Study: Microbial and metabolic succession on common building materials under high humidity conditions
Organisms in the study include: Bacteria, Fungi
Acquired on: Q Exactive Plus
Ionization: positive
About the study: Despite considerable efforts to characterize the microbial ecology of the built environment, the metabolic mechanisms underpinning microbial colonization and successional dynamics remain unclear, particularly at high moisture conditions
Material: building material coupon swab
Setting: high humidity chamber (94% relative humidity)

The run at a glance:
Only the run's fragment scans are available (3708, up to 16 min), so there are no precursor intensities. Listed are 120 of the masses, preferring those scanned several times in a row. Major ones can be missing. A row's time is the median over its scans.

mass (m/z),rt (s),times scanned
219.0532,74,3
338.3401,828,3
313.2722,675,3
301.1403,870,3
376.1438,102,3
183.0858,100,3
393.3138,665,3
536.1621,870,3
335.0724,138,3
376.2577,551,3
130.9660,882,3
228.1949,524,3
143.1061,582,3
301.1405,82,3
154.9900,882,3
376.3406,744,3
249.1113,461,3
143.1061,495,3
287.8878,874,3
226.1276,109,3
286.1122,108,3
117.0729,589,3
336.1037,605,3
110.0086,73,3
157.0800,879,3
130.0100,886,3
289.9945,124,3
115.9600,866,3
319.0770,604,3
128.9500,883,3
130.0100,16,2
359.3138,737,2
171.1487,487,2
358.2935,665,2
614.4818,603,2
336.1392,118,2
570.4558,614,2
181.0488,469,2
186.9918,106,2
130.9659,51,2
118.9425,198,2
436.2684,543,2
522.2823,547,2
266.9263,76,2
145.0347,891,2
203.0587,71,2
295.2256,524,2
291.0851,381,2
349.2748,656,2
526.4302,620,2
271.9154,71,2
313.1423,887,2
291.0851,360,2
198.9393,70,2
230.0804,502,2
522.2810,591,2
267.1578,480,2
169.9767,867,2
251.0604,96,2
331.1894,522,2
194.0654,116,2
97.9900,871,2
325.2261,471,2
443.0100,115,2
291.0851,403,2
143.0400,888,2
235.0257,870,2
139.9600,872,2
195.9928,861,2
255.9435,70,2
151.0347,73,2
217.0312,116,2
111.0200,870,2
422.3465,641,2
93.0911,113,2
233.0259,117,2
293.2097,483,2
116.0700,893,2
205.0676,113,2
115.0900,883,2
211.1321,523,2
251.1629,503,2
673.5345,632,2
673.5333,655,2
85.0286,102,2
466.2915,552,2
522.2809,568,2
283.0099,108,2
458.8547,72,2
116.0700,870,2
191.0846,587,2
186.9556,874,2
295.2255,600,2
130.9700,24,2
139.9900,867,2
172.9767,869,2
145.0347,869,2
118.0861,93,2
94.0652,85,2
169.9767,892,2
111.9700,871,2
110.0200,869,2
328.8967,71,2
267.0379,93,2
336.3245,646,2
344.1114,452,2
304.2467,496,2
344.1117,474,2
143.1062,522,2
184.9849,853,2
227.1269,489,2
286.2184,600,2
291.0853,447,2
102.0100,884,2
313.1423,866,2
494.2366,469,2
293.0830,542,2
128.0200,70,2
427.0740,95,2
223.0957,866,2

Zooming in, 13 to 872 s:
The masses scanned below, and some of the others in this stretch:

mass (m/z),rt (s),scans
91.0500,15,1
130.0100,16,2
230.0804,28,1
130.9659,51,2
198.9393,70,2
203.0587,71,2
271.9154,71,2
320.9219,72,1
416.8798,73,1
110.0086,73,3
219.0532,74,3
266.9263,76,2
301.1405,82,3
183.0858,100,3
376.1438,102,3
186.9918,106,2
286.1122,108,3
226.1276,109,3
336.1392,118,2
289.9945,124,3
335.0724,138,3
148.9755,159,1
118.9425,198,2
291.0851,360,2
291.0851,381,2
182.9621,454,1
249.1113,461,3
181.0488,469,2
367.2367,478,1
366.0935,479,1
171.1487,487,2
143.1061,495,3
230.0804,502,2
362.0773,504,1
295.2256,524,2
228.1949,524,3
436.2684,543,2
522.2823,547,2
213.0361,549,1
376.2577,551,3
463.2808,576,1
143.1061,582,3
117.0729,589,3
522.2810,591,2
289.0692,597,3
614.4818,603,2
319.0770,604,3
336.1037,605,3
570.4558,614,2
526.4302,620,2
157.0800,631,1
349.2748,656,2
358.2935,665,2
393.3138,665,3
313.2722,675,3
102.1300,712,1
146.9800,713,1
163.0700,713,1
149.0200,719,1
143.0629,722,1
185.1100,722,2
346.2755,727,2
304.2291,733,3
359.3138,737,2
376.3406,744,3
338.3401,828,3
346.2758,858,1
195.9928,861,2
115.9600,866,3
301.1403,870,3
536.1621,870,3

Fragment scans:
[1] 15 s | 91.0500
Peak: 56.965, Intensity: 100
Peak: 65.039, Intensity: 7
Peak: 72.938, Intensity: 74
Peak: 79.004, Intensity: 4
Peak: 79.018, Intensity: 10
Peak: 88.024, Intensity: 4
Not annotated.

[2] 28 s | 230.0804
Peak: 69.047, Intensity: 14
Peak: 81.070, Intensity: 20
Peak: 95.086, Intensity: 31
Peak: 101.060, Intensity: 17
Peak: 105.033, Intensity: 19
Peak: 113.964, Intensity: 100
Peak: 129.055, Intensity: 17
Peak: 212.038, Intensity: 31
Small ions: 129.055 C6H9O3+, 101.060 C5H9O2+, 95.086 C7H11+, 81.070 C6H9+.

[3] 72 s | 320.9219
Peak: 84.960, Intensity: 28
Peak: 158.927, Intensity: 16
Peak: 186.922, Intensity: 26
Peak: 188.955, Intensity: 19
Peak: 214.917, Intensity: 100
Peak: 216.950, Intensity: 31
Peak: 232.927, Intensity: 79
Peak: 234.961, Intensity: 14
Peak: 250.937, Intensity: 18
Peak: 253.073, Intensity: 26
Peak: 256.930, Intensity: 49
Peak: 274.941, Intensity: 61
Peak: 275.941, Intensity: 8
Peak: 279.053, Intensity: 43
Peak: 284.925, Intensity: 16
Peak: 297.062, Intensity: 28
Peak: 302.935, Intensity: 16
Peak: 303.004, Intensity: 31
Reads as inorganic or metal-containing ion.

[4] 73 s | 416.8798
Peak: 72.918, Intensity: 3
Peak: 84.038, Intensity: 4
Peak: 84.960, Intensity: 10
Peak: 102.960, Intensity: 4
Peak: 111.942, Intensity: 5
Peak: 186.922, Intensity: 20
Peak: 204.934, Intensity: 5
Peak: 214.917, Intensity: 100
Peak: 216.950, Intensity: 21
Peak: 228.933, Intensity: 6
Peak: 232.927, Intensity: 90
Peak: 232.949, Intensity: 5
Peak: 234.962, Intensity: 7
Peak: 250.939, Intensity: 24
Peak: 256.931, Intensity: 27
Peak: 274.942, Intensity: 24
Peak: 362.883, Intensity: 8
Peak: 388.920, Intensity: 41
Reads as inorganic or metal-containing ion.

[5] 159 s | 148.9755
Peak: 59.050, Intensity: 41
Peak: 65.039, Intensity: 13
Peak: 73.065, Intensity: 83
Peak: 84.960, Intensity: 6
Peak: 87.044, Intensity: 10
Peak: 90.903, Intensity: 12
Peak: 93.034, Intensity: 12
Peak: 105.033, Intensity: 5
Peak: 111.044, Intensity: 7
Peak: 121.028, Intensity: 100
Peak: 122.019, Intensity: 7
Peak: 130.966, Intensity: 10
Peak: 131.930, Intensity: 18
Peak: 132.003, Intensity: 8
Mass differences fit H2O to 130.966.

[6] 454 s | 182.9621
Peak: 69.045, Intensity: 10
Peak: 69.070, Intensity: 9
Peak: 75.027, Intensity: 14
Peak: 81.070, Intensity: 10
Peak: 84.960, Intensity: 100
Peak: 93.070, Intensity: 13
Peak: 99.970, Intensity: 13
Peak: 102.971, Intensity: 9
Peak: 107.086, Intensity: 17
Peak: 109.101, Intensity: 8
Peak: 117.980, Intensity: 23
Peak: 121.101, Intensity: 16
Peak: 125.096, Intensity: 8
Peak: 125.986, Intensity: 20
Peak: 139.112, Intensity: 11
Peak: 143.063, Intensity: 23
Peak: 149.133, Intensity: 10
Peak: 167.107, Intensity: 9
Unassigned.

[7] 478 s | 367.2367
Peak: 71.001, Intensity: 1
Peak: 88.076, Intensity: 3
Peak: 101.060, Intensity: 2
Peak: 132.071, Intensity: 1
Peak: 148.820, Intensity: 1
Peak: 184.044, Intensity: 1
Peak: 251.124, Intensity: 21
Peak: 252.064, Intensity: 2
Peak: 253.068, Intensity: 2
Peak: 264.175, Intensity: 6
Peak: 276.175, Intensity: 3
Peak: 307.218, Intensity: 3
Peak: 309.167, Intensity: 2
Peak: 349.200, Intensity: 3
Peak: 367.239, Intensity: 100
Mass differences fit C2H4O2 to 307.218, C3H9NO2 to 276.175. Small ions: 101.060 C5H9O2+, 88.076 C4H10NO+.

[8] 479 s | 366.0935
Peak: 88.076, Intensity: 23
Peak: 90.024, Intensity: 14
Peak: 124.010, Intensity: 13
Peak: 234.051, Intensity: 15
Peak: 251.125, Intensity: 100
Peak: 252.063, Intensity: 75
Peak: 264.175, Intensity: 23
Composition C18H17NNaO6+; not identified further. Another ion of the same compound would help confirm this. Much of the strong signal is not assigned to this ion.

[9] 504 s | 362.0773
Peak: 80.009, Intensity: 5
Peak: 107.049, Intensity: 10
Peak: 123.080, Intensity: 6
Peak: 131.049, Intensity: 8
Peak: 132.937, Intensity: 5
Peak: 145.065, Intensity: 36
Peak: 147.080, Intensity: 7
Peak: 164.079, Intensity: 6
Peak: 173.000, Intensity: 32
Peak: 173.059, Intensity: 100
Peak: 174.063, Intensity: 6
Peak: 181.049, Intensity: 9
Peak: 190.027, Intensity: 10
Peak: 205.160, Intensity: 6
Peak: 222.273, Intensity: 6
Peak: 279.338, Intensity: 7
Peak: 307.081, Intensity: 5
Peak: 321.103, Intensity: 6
Tentative composition C18H17ClNO5+.
Peak assignments: 190.027 = C7H9ClNO3+; 181.049 = C9H9O4+; 173.059 = C11H9O2+; 173.000 = C7H6ClO3+; 147.080 = C10H11O+; 145.065 = C10H9O+; 131.049 = C9H7O+; 123.080 = C8H11O+; 107.049 = C7H7O+

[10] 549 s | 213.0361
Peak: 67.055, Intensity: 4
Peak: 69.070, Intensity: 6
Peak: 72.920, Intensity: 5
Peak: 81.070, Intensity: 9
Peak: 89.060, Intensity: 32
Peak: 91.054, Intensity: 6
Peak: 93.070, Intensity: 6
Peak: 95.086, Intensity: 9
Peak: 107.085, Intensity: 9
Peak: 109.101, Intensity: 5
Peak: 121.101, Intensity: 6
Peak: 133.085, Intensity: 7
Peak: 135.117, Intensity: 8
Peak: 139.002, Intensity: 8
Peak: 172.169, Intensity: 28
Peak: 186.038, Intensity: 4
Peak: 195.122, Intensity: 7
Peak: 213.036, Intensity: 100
Tentative composition C7H10NaO6+.

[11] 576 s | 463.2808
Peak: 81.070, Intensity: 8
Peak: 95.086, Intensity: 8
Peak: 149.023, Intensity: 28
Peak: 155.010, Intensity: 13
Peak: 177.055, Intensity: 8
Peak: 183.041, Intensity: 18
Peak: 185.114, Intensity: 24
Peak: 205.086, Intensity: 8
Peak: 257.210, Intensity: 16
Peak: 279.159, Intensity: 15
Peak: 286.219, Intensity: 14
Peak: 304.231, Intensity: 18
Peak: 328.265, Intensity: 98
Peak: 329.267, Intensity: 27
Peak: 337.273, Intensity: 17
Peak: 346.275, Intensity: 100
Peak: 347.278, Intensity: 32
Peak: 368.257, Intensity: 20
Tentative composition C23H44O7P+. A better scan would help confirm this. Much of the strong signal is not assigned to this ion.

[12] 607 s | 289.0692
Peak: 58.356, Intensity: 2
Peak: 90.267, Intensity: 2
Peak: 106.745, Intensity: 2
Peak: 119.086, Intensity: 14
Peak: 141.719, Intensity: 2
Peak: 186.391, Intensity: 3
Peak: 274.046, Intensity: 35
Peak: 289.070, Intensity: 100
Ion C15H13O6+, likely [M+H]+ of C15H12O6; structure open. Class: Benzopyrans.
Peak assignments: 289.070 = precursor; 274.046 = C14H10O6+•

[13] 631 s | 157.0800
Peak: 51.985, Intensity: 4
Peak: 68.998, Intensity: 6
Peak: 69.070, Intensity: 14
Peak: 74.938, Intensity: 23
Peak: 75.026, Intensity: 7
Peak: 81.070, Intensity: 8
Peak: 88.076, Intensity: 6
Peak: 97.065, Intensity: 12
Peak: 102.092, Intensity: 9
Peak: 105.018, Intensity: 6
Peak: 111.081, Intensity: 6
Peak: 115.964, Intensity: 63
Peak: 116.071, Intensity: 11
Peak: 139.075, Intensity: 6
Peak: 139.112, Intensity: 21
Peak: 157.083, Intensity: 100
Small ions: 81.070 C6H9+, 69.070 C5H9+.

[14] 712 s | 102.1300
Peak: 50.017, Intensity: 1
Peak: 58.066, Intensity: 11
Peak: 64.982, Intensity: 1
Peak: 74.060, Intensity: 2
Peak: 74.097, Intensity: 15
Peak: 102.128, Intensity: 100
Ion C6H16N+, likely [M+H]+ of C6H15N; structure open. Class: Organonitrogen compounds.
Peak assignments: 102.128 = precursor; 74.097 = C4H12N+ (loss of C2H4); 58.066 = C3H8N+ (loss of C3H8)
Ranked candidates for C6H15N [M+H]+: 0.10 Triethylamine, CCN(CC)CC; 0.08 hexylamine, CCCCCCN; 0.82 other

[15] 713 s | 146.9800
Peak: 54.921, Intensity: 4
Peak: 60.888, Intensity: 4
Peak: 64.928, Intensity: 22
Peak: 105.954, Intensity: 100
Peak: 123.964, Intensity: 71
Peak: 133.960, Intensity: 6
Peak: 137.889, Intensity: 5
Reads as inorganic or metal-containing ion.

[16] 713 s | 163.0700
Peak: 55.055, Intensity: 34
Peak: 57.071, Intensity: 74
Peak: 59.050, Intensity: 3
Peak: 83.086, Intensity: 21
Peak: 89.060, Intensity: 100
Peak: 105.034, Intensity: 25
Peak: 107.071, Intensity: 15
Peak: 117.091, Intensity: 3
Ranked ion formulas (unconfirmed): C5H11N2O4+, score 0.39. Small ions: 107.071 C4H11O3+, 89.060 C4H9O2+. Often a marker: 89.060 (polyethylene glycol unit); isomers are possible.

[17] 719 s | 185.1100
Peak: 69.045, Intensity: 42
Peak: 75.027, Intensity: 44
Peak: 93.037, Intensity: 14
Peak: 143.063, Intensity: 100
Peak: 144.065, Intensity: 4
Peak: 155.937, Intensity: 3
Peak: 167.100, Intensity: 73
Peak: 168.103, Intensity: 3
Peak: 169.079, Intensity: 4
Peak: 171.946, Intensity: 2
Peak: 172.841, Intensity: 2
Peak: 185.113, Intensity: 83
Mass differences fit H2O to 167.100, C3H6 to 143.063. Small ions: 69.045 C3H5N2+.

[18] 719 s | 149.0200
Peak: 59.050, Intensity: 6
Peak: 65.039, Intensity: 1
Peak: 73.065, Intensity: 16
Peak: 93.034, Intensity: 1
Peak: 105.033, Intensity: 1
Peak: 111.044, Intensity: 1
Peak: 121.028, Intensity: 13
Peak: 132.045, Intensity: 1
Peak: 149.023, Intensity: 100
Composition C8H5O3+; not identified further.

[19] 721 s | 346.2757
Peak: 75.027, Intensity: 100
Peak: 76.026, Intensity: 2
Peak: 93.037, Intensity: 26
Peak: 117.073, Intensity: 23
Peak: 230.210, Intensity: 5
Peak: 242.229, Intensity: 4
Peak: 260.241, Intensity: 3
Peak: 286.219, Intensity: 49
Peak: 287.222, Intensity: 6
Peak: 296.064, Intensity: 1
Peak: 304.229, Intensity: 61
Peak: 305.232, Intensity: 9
Ranked ion formulas (unconfirmed): C19H40NO2S+, score 0.13. Mass differences fit C3H6 to 304.229.

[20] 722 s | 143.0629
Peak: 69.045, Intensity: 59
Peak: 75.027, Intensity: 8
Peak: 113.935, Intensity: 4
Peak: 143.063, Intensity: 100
Ion C6H11N2S+, likely [M+H]+ of C6H10N2S; structure open. Class: Azoles.
Peak assignments: 143.063 = precursor; 75.027 = C3H7S+ (loss of C3H4N2); 69.045 = C3H5N2+ (loss of C3H6S)
Ranked candidates for C6H10N2S [M+H]+: 0.48 3-imidazol-1-ylpropane-1-thiol, SCCCn1ccnc1; 0.03 1-imidazol-1-ylpropane-2-thiol, CC(S)Cn1ccnc1; 0.49 other

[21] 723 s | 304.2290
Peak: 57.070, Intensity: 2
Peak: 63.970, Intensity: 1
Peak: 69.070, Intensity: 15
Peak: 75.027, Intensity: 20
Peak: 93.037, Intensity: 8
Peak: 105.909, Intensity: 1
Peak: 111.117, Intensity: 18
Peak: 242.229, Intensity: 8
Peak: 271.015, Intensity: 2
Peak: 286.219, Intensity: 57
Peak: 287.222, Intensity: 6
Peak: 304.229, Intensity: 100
Ranked ion formulas (unconfirmed): C16H34NO2S+, score 0.58. If right, neutral C16H33NO2S, [M+H]+. If C16H34NO2S+: assigned product ions: 286.219 C16H32NOS+, 111.117 C8H15+, 93.037 C3H9OS+, 75.027 C3H7S+, 69.070 C5H9+. Mass differences fit H2O to 286.219.

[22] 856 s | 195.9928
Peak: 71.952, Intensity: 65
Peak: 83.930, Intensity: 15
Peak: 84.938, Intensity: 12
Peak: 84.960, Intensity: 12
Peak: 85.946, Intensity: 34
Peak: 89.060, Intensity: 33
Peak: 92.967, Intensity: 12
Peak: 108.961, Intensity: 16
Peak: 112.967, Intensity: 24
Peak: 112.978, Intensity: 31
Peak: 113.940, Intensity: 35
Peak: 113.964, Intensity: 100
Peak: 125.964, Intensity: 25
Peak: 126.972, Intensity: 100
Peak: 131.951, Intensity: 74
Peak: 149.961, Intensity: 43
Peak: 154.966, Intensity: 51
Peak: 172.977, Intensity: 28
Reads as inorganic or metal-containing ion.

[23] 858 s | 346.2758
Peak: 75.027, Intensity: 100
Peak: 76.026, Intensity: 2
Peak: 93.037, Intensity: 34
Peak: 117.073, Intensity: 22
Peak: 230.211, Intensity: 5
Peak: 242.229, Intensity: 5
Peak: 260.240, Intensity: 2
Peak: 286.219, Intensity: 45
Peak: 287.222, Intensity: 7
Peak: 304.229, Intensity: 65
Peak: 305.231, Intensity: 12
Ranked ion formulas (unconfirmed): C19H40NO2S+, score 0.20. Mass differences fit C3H6 to 304.229.

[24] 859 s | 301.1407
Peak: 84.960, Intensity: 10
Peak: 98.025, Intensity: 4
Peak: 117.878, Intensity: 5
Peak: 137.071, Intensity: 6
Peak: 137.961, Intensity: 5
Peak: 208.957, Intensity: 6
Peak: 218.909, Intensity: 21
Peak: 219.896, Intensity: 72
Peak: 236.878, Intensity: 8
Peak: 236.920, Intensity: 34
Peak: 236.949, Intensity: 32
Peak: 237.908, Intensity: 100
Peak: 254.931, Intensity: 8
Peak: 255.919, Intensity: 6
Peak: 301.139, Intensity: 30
Tentative composition C18H21O4+. Possibly formed in the source. Much of the strong signal is not assigned to this ion.

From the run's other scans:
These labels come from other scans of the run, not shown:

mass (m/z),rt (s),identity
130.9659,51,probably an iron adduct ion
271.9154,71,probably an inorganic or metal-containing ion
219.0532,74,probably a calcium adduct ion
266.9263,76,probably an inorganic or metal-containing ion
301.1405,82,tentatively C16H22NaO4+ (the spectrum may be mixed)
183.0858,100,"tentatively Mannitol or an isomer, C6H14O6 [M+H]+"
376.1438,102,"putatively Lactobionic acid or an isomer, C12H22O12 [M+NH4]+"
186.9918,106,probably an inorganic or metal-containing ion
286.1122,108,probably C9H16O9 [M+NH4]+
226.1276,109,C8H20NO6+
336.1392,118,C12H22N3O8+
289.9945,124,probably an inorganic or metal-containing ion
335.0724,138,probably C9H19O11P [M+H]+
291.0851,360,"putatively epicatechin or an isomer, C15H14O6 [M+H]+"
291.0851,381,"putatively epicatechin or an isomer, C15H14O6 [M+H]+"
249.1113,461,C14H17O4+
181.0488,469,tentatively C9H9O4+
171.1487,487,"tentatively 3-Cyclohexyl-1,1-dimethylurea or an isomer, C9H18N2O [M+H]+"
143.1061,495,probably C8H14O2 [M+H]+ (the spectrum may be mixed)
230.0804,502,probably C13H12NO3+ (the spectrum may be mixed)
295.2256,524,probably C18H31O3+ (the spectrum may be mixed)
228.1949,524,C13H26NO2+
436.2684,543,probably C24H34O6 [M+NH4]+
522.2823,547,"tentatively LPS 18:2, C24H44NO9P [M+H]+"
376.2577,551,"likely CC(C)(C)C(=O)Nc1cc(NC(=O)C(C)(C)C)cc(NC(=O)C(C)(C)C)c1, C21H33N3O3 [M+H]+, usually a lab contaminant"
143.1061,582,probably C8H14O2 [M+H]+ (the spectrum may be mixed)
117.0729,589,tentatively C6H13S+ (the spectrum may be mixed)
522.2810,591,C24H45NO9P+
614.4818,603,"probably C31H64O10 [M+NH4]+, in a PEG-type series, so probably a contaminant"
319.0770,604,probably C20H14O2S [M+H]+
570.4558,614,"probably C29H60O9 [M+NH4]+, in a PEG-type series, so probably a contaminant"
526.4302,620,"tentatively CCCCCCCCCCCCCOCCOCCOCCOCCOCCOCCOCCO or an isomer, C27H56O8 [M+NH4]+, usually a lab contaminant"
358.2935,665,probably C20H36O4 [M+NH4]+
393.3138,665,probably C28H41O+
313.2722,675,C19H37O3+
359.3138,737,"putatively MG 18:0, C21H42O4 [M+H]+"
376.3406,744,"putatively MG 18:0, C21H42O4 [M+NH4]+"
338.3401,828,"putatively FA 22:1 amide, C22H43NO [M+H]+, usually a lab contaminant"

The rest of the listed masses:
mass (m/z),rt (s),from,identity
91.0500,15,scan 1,unlabelled
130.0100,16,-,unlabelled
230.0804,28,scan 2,unlabelled
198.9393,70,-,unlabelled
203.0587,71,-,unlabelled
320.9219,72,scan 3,probably an inorganic or metal-containing ion
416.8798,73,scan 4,probably an inorganic or metal-containing ion
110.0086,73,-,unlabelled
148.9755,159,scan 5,unlabelled
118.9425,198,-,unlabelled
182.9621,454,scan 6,unlabelled
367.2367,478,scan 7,unlabelled
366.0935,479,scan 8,probably C18H17NNaO6+ (the spectrum may be mixed)
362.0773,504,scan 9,tentatively C18H17ClNO5+
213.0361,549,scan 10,tentatively C7H10NaO6+
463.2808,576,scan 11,tentatively C23H44O7P+ (the spectrum may be mixed)
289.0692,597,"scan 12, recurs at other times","probably C15H12O6 [M+H]+ (perhaps background, or a peak's tail)"
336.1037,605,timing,probably [M+NH4]+ of the molecule that gives 319.0770 (C20H14O2S)
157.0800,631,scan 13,unlabelled
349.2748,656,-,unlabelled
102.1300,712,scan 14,probably C6H15N [M+H]+
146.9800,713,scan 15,probably an inorganic or metal-containing ion
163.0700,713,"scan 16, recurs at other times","unlabelled (perhaps background, or a peak's tail)"
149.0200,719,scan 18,probably C8H5O3+
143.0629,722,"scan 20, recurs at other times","probably C6H10N2S [M+H]+ (perhaps background, or a peak's tail)"
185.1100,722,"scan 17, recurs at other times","unlabelled (perhaps background, or a peak's tail)"
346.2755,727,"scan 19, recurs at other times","unlabelled (perhaps background, or a peak's tail)"
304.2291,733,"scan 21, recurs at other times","unlabelled (perhaps background, or a peak's tail)"
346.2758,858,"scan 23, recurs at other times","unlabelled (perhaps background, or a peak's tail)"
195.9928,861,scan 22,probably an inorganic or metal-containing ion
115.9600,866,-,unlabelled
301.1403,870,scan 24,tentatively C18H21O4+ (the spectrum may be mixed)
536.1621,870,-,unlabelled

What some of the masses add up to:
- At 604 s, 2 masses probably come from one molecule, C20H14O2S: 319.0770 [M+H]+ and 336.1037 [M+NH4]+.